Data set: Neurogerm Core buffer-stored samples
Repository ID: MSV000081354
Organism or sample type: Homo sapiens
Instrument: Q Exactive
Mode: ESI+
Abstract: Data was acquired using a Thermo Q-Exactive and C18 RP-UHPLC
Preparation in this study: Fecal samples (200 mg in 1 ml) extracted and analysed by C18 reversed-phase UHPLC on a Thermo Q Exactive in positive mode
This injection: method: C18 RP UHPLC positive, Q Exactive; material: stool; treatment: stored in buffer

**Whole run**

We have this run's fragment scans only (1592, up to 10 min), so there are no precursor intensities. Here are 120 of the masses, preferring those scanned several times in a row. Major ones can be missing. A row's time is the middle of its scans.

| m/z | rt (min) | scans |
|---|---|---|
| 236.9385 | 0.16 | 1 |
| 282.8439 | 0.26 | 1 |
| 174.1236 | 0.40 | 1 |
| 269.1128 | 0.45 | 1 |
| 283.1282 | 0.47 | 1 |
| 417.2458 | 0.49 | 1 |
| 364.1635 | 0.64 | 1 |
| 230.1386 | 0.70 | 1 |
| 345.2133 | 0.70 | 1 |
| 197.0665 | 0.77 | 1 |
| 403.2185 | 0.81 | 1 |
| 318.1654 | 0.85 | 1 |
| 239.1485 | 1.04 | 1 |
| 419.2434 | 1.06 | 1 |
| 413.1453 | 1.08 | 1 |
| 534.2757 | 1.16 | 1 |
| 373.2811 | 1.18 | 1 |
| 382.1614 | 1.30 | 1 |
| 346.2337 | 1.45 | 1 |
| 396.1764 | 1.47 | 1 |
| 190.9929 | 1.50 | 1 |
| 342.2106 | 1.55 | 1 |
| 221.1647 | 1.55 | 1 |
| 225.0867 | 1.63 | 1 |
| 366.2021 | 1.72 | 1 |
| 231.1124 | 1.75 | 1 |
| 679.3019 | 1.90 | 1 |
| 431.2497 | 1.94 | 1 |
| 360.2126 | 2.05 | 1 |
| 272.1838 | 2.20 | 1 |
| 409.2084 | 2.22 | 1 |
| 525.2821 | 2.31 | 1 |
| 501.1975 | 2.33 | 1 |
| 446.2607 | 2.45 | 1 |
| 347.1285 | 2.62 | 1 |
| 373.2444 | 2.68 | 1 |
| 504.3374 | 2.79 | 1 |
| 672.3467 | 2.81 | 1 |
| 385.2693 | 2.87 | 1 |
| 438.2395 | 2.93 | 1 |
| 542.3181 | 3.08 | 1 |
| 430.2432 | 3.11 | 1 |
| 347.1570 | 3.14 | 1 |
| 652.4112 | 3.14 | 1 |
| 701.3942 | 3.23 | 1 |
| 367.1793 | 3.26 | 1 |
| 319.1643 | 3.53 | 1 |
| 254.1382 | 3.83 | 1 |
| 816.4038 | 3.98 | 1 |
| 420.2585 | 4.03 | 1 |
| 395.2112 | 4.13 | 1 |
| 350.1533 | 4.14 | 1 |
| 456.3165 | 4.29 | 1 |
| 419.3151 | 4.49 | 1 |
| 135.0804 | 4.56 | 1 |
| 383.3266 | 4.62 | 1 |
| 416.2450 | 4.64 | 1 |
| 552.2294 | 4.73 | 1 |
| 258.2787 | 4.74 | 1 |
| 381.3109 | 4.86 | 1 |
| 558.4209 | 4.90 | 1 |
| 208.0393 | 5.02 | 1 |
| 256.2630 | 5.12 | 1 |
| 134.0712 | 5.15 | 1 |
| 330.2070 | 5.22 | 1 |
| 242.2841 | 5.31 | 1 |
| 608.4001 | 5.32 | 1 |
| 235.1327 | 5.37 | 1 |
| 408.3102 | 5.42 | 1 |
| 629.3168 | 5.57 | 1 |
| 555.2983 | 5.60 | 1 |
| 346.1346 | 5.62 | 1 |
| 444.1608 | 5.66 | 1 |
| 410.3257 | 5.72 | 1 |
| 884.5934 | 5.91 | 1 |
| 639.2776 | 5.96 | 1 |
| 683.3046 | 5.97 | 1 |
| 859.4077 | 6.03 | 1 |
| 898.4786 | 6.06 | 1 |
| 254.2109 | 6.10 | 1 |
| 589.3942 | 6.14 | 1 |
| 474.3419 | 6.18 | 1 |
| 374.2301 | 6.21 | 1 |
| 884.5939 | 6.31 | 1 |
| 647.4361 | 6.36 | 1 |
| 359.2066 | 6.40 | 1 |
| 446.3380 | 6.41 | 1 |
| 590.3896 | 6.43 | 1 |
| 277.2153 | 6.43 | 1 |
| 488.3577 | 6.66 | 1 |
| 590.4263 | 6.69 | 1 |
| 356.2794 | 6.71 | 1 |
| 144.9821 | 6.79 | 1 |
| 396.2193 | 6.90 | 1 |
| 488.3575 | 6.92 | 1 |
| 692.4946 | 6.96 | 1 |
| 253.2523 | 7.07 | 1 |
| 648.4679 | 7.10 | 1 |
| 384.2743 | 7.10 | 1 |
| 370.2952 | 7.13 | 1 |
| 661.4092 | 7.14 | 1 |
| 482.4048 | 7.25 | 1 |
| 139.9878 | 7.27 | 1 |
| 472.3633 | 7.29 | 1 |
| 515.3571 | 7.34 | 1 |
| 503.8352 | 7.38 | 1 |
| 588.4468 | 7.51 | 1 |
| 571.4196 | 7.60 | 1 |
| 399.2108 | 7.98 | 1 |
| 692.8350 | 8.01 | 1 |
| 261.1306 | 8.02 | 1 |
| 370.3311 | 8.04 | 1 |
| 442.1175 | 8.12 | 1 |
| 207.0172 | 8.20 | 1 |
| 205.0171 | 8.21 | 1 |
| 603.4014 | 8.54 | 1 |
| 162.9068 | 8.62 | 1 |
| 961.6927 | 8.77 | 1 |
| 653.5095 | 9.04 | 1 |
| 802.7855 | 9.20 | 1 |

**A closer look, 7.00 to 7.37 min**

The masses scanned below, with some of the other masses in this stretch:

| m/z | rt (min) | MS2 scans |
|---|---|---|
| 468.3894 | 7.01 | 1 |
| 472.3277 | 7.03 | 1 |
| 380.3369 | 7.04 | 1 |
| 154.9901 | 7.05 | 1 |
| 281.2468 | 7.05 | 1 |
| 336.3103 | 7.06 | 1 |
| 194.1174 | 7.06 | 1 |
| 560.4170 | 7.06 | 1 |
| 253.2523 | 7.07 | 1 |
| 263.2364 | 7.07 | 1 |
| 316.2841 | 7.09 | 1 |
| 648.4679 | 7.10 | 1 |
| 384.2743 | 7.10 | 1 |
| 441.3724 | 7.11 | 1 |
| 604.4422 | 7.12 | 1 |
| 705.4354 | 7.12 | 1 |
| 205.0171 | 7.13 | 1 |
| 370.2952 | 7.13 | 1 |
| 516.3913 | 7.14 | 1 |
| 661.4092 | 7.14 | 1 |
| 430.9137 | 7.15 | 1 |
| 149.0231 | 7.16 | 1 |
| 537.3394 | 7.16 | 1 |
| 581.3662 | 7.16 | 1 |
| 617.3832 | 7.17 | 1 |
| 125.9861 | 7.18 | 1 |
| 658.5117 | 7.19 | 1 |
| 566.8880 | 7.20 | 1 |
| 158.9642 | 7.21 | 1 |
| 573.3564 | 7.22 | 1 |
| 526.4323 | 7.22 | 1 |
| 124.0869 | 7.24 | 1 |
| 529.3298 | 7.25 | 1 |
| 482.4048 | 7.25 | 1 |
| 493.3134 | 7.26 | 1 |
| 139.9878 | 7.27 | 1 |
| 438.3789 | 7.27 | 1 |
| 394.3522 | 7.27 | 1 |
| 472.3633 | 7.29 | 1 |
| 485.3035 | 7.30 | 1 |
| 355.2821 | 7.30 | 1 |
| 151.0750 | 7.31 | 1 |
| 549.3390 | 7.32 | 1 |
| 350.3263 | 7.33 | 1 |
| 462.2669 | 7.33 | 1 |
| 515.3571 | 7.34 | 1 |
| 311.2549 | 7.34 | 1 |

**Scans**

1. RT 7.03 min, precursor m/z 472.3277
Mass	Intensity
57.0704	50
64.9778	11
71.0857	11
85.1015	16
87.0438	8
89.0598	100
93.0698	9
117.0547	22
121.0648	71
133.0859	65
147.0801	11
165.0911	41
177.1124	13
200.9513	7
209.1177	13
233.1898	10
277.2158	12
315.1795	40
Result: Fragment formulas: 165.0911 C10H13O2+, 121.0648 C8H9O+, 57.0704 C4H9+. C25H46NO7+; most likely C25H42O7 as [M+NH4]+. No structure assigned. Confidence 0.75. Class: Benzene and substituted derivatives.
Chance of each structure for C25H42O7 [M+NH4]+:
- CC(C)(C)CC(C)(C)c1ccc(OCCOCCOCCOCCOCCOC=O)cc1 (in silico) (17%)
- other (83%)

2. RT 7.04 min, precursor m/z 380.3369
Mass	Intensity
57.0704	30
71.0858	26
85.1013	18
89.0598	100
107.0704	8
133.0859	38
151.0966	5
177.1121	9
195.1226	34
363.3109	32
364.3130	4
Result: Precursor loses NH3 to 363.3109. Fragments: 363.3109 C20H43O5+, 195.1226 C8H19O5+, 57.0704 C4H9+. [M+NH4]+ of C20H42O5; probably 3,6,9,12-Tetraoxatetracosan-1-ol, CCCCCCCCCCCCOCCOCCOCCOCCO or a near isomer. Confidence 0.80. Class: Organooxygen compounds.

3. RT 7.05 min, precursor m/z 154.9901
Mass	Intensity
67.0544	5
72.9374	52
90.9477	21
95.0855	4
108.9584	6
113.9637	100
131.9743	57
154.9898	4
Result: Likely inorganic or metal-containing ion. Confidence 0.80.

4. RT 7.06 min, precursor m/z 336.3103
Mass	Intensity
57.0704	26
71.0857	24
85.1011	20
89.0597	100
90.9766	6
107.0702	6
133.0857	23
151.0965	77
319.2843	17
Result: Precursor loses NH3 to 319.2843. [M+NH4]+ of C18H38O4; probably Triethylene Glycol Monododecyl Ether, CCCCCCCCCCCCOCCOCCOCCO or a near isomer. Confidence 0.79.

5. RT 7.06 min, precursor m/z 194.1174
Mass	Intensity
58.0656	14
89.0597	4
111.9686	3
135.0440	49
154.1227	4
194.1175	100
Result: Precursor loses C3H9N to 135.0440. [M]+ of C11H16NO2; best candidate, uncertain: (4-carboxyphenyl)methyl-trimethylazanium, C[N+](C)(C)Cc1ccc(C(=O)O)cc1. Confidence 0.57.
Chance of each structure for C11H16NO2 [M]+:
- (4-carboxyphenyl)methyl-trimethylazanium, C[N+](C)(C)Cc1ccc(C(=O)O)cc1 (57%)
- (3-carboxyphenyl)methyl-trimethylazanium, C[N+](C)(C)Cc1cccc(C(=O)O)c1 (6%)
- other (37%)

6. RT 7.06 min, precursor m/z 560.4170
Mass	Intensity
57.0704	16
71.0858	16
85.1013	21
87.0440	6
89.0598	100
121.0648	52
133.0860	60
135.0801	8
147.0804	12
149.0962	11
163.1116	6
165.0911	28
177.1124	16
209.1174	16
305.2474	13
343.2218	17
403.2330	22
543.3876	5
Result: Assigned product ions: 165.0911 C10H13O2+, 121.0648 C8H9O+. C30H58NO8+; most likely C30H54O8 as [M+NH4]+. No structure assigned. Confidence 0.97.

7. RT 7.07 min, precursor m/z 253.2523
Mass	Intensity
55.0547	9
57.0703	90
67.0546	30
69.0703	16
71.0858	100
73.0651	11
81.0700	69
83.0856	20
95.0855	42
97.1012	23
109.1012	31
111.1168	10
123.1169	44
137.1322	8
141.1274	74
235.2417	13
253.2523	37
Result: The ion is C17H33O+. Confidence 1.00. Class: Fatty Acyls.

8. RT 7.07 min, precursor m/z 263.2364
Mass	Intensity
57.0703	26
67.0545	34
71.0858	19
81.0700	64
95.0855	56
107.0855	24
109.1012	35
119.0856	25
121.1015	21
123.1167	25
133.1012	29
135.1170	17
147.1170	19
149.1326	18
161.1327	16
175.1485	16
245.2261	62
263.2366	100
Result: Assigned product ions: 245.2261 C18H29+, 95.0855 C7H11+, 81.0700 C6H9+. The ion is C18H31O+. Confidence 1.00. Class: Fatty Acyls.

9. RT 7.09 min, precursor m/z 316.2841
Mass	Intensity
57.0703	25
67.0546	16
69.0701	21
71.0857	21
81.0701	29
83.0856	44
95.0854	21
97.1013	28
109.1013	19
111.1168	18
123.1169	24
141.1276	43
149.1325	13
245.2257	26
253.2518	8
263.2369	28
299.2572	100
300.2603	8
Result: The ion is C18H38NO3+. Confidence 1.00.

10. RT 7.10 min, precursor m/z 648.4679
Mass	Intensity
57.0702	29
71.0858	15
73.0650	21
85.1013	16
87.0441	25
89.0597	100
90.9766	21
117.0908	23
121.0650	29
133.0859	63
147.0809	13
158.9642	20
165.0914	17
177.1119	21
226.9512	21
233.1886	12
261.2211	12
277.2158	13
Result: Assigned product ions: 121.0650 C8H9O+, 87.0441 C4H7O2+, 57.0702 C4H9+. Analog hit: Nonoxynol-9 | CCCCCCCCCc1ccc(OCCOCCOCCOCCOCCOCCOCCOCCOCCO)cc1 | [M+NH4]+ | delta +14.0157 | +CH2. Ion C34H66NO10+, neutral C34H62O10. Treat the relationship as a lead only.

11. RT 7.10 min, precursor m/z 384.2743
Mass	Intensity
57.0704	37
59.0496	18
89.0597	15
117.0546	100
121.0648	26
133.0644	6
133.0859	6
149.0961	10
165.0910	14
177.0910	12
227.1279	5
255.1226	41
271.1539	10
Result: C21H38NO5+; most likely C21H34O5 as [M+NH4]+. No structure assigned. Confidence 0.94. Class: Benzene and substituted derivatives.
Chance of each structure for C21H34O5 [M+NH4]+:
- COC(=O)COCCOCCOc1ccc(C(C)(C)CC(C)(C)C)cc1 (in silico) (17%)
- other (83%)

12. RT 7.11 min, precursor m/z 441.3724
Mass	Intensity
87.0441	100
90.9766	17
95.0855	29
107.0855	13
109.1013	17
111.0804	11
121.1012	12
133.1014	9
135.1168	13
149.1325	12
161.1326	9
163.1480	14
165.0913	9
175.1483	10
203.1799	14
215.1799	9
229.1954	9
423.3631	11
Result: Precursor loses H2O to 423.3631. Fragments: 95.0855 C7H11+, 87.0441 C4H7O2+. [M+H]+ of C30H48O2; best candidate, uncertain: Soyaspongenol C, CC1(C)C=CC2(C)CCC3(C)C(=CCC4C5(C)CCC(O)C(C)(CO)C5CCC43C)C2C1. Confidence 0.52.
Chance of each structure:
- Soyaspongenol C, CC1(C)C=CC2(C)CCC3(C)C(=CCC4C5(C)CCC(O)C(C)(CO)C5CCC43C)C2C1 as [M+H]+ (52%)
- Canophyllal, CC1C(=O)CCC2C1(C)CCC1C2(C)CCC2(C)C3CC(C)(C)CCC3(C=O)CCC12C as [M+H]+ (8%)
- allobetulone, CC1(C)CCC23CCC4(C)C(CCC5C6(C)CCC(=O)C(C)(C)C6CCC54C)C2C1OC3 as [M+H]+ (7%)
- Karounidiol, CC1(CO)CCC2(C)CCC3(C)C4=CCC5C(C)(CCC(O)C5(C)C)C4=CCC3(C)C2C1 as [M+H]+ (5%)
- soyasapogenol B, CC1(C)CC(O)C2(C)CCC3(C)C(=CCC4C5(C)CCC(O)C(C)(CO)C5CCC43C)C2C1 as [M+H-H2O]+ (3%)
- other (25%)

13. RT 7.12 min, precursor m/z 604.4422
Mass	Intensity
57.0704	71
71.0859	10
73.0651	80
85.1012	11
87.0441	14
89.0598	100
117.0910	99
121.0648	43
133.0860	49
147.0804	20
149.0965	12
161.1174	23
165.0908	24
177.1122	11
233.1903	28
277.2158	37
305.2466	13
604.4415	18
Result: C32H62NO9+; most likely C32H58O9 as [M+NH4]+. No structure assigned. A better scan would help confirm this. Confidence 0.86.
Chance of each structure for C32H58O9 [M+NH4]+:
- CCCCCCCCCCc1ccc(OCCOCCOCCOCCOCCOCCOCCOCCO)cc1 (in silico) (12%)
- other (88%)

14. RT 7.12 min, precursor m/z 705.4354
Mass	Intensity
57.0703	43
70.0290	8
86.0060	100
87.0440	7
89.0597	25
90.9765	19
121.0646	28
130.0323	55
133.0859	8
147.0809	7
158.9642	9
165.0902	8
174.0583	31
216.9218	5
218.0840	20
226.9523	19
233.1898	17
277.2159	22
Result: Fragments with one fitting formula: 133.0859 C6H13O3+, 121.0646 C8H9O+, 89.0597 C4H9O2+, 70.0290 C3H4NO+, 57.0703 C4H9+. Commonly read as 89.0597 (polyethylene glycol unit), though other structures fit. No formula scored well. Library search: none.

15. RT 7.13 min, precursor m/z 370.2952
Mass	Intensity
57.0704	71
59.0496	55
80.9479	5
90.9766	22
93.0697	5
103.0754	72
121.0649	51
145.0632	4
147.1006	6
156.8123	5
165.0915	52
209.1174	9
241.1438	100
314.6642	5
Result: Fragment formulas: 241.1438 C13H21O4+, 103.0754 C5H11O2+, 59.0496 C3H7O+, 57.0704 C4H9+. The ion is C21H40NO4+. Confidence 0.98.

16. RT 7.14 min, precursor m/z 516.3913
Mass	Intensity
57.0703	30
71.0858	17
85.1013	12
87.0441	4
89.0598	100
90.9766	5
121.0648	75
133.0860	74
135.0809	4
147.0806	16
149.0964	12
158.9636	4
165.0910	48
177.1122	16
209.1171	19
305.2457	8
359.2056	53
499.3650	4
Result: Assigned ions: 359.2056 C18H31O7+, 121.0648 C8H9O+. Tentatively CCCCCCCCCCc1ccc(OCCOCCOCCOCCOCCOCCO)cc1 or a related isomer (C28H50O7, [M+NH4]+). Confidence 0.52.
Chance of each structure for C28H50O7 [M+NH4]+:
- CCCCCCCCCCc1ccc(OCCOCCOCCOCCOCCOCCO)cc1 (30%)
- CCCCCCCC(C)(C)c1ccc(OCCOCCOCCOCCOCCOCCO)cc1 (in silico) (3%)
- other (67%)

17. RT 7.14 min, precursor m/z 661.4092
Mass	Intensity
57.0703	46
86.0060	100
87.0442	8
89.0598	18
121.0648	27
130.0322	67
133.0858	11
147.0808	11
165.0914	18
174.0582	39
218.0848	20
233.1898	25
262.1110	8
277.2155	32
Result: Fragments with one fitting formula: 165.0914 C10H13O2+, 133.0858 C6H13O3+, 121.0648 C8H9O+, 89.0598 C4H9O2+, 57.0703 C4H9+. Commonly read as 89.0598 (polyethylene glycol unit), though other structures fit. No formula scored well. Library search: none.

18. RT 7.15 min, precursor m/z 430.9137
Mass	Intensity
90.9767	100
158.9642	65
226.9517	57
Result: Likely salt cluster ion. Confidence 0.84.

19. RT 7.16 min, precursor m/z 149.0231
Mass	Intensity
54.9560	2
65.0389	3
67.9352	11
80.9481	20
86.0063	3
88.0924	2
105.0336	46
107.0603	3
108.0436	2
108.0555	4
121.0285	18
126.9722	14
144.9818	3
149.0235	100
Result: Precursor loses CO to 121.0285, CO2 to 105.0336. Ion formula probably C8H5O3+. Confidence 0.64.

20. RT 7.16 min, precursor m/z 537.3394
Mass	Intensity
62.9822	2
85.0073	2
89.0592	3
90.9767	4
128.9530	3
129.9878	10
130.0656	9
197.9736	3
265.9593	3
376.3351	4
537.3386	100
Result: The ion is C28H50NaO8+. This ion alone may not settle the call.

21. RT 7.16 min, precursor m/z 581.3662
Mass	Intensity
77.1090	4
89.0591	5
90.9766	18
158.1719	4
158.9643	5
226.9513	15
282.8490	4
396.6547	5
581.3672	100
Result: The ion is C30H54NaO9+. This ion alone may not settle the call.

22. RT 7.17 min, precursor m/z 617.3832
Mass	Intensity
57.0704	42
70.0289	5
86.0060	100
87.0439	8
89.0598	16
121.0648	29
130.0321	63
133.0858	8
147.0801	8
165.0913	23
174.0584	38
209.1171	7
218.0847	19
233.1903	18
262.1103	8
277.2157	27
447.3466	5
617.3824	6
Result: Fragments with one fitting formula: 165.0913 C10H13O2+, 133.0858 C6H13O3+, 121.0648 C8H9O+, 89.0598 C4H9O2+, 57.0704 C4H9+. Commonly read as 89.0598 (polyethylene glycol unit), though other structures fit. No formula scored well. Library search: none.

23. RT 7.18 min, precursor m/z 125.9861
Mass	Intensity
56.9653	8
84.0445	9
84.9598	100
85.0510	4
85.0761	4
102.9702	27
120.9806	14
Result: Probably not a sample metabolite as such: calcium adduct ion, CaC3H4NO2+. Confidence 0.65.

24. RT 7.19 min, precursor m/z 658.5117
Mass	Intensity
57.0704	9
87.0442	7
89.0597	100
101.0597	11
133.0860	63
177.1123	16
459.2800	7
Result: C33H72NO11+; most likely C33H68O11 as [M+NH4]+. No structure assigned. Confidence 0.77. Class: Organooxygen compounds.
Chance of each structure for C33H68O11 [M+NH4]+:
- C13-Alcohol-10-ethoxylate, CCCCCCCCCCCCCOCCOCCOCCOCCOCCOCCOCCOCCOCCOCCO (23%)
- CCCCCCCCCCCC(C)OCCOCCOCCOCCOCCOCCOCCOCCOCCOCCO (20%)
- CC(C)CCCCCCCCCCOCCOCCOCCOCCOCCOCCOCCOCCOCCOCCO (5%)
- other (52%)

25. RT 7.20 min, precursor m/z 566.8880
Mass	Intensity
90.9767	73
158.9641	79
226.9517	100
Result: Likely salt cluster ion. Confidence 0.80.

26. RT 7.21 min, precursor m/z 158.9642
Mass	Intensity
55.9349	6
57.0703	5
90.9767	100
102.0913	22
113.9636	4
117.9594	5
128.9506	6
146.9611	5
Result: Likely salt cluster ion. Confidence 0.80.

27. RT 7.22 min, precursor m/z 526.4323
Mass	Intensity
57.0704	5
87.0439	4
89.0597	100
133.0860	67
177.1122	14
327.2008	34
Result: C27H60NO8+; most likely C27H56O8 as [M+NH4]+. No structure assigned. Confidence 0.99. Class: Organooxygen compounds.
Chance of each structure for C27H56O8 [M+NH4]+:
- CCCCCCCCCCCCCOCCOCCOCCOCCOCCOCCOCCO (19%)
- CCCCCCCCCCCC(C)OCCOCCOCCOCCOCCOCCOCCO (in silico) (10%)
- other (71%)

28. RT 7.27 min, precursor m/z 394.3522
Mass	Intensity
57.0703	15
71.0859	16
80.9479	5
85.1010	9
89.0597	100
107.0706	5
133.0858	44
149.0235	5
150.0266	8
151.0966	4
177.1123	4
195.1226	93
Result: Assigned product ions: 195.1226 C8H19O5+, 71.0859 C5H11+, 57.0703 C4H9+. C21H48NO5+; most likely C21H44O5 as [M+NH4]+. No structure assigned. Confidence 0.96.

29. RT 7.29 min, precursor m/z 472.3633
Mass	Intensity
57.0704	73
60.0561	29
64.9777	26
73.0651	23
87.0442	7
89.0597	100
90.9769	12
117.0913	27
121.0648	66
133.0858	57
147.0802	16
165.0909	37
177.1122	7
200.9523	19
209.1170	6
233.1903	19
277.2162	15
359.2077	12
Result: C26H50NO6+; most likely C26H46O6 as [M+NH4]+. No structure assigned. Confidence 0.93.
Chance of each structure for C26H46O6 [M+NH4]+:
- CCOCCOCCOCCOCCOCCOc1ccc(C(C)(C)CC(C)(C)C)cc1 (50%)
- other (50%)

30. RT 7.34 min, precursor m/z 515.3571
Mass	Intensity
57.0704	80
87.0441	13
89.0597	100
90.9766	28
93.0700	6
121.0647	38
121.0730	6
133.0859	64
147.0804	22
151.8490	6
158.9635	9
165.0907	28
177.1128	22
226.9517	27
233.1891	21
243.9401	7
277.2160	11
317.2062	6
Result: Likely CC(C)(C)CC(C)(C)c1ccc(OCCOCCOCCOCCOCCOCCOCCO)cc1 (C28H50O8, [M+H]+). Confidence 0.70. Class: Benzene and substituted derivatives.
Chance of each structure for C28H50O8 [M+H]+:
- CC(C)(C)CC(C)(C)c1ccc(OCCOCCOCCOCCOCCOCCOCCO)cc1 (70%)
- other (30%)

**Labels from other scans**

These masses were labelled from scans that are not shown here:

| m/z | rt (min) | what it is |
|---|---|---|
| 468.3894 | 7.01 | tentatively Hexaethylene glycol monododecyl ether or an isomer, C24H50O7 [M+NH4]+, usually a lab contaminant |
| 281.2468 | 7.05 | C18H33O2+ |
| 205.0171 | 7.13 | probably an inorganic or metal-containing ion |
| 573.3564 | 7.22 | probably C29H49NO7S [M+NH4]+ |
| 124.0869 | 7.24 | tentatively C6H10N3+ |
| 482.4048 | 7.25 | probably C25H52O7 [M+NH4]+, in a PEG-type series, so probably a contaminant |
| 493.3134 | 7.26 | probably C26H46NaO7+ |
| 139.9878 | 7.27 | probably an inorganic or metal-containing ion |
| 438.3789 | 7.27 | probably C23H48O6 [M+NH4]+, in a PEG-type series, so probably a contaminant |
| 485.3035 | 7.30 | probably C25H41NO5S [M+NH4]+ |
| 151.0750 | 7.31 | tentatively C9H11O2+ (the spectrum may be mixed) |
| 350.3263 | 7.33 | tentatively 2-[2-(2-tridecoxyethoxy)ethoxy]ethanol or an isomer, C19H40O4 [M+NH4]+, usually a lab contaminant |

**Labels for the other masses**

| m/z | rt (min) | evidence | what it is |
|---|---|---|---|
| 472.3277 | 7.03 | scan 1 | probably C25H42O7 [M+NH4]+, in a PEG-type series, so probably a contaminant |
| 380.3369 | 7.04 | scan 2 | likely 3,6,9,12-Tetraoxatetracosan-1-ol or an isomer, C20H42O5 [M+NH4]+, usually a lab contaminant |
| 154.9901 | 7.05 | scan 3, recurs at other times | probably an inorganic or metal-containing ion (perhaps background, or a peak's tail) |
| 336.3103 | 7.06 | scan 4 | likely Triethylene Glycol Monododecyl Ether or an isomer, C18H38O4 [M+NH4]+, usually a lab contaminant |
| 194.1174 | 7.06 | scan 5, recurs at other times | tentatively (4-carboxyphenyl)methyl-trimethylazanium, C11H16NO2 [M]+, usually a lab contaminant (perhaps background, or a peak's tail) |
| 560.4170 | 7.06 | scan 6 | probably C30H54O8 [M+NH4]+, in a PEG-type series, so probably a contaminant |
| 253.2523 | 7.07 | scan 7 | C17H33O+ |
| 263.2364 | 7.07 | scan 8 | C18H31O+ |
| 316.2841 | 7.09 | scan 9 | C18H38NO3+ |
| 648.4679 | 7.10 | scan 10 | probably C34H62O10 [M+NH4]+, in a PEG-type series, so probably a contaminant |
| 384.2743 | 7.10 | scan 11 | probably C21H34O5 [M+NH4]+ |
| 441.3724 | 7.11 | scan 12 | tentatively Soyaspongenol C, C30H48O2 [M+H]+ |
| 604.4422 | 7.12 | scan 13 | probably C32H58O9 [M+NH4]+, in a PEG-type series, so probably a contaminant |
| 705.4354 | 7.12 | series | likely a PEG-type polymer or detergent, one of a series 44.026 Da apart in neutral mass |
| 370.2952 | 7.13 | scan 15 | C21H40NO4+ |
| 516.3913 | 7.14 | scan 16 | tentatively CCCCCCCCCCc1ccc(OCCOCCOCCOCCOCCOCCO)cc1 or an isomer, C28H50O7 [M+NH4]+, usually a lab contaminant |
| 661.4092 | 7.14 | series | likely a PEG-type polymer or detergent, one of a series 44.026 Da apart in neutral mass |
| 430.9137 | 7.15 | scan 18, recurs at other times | probably a salt cluster ion (perhaps background, or a peak's tail) |
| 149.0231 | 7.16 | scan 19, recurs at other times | tentatively C8H5O3+ (perhaps background, or a peak's tail) |
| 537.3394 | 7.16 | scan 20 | probably C28H50NaO8+ |
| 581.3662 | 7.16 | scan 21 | probably C30H54NaO9+ |
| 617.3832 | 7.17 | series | likely a PEG-type polymer or detergent, one of a series 44.026 Da apart in neutral mass |
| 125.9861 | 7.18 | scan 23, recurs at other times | probably a calcium adduct ion (perhaps background, or a peak's tail) |
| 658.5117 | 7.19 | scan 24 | probably C33H68O11 [M+NH4]+ |
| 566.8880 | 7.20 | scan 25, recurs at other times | probably a salt cluster ion (perhaps background, or a peak's tail) |
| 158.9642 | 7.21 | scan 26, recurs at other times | probably a salt cluster ion (perhaps background, or a peak's tail) |
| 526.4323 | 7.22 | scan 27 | probably C27H56O8 [M+NH4]+, in a PEG-type series, so probably a contaminant |
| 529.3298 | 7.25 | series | likely a PEG-type polymer or detergent, one of a series 44.026 Da apart in neutral mass |
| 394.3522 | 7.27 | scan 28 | probably C21H44O5 [M+NH4]+, in a PEG-type series, so probably a contaminant |
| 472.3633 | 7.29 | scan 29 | probably C26H46O6 [M+NH4]+, in a PEG-type series, so probably a contaminant |
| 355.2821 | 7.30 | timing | probably [M+Na]+ of the molecule that gives 350.3263 (tentatively 2-[2-(2-tridecoxyethoxy)ethoxy]ethanol or an isomer), usually a lab contaminant |
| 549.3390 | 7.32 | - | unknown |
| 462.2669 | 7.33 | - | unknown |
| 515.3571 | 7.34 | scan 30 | likely CC(C)(C)CC(C)(C)c1ccc(OCCOCCOCCOCCOCCOCCOCCO)cc1, C28H50O8 [M+H]+, usually a lab contaminant |
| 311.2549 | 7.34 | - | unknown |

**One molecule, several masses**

- At 7.33 min, 2 masses probably come from one molecule, tentatively 2-[2-(2-tridecoxyethoxy)ethoxy]ethanol or an isomer (C19H40O4), usually a lab contaminant: 350.3263 [M+NH4]+ and 355.2821 [M+Na]+.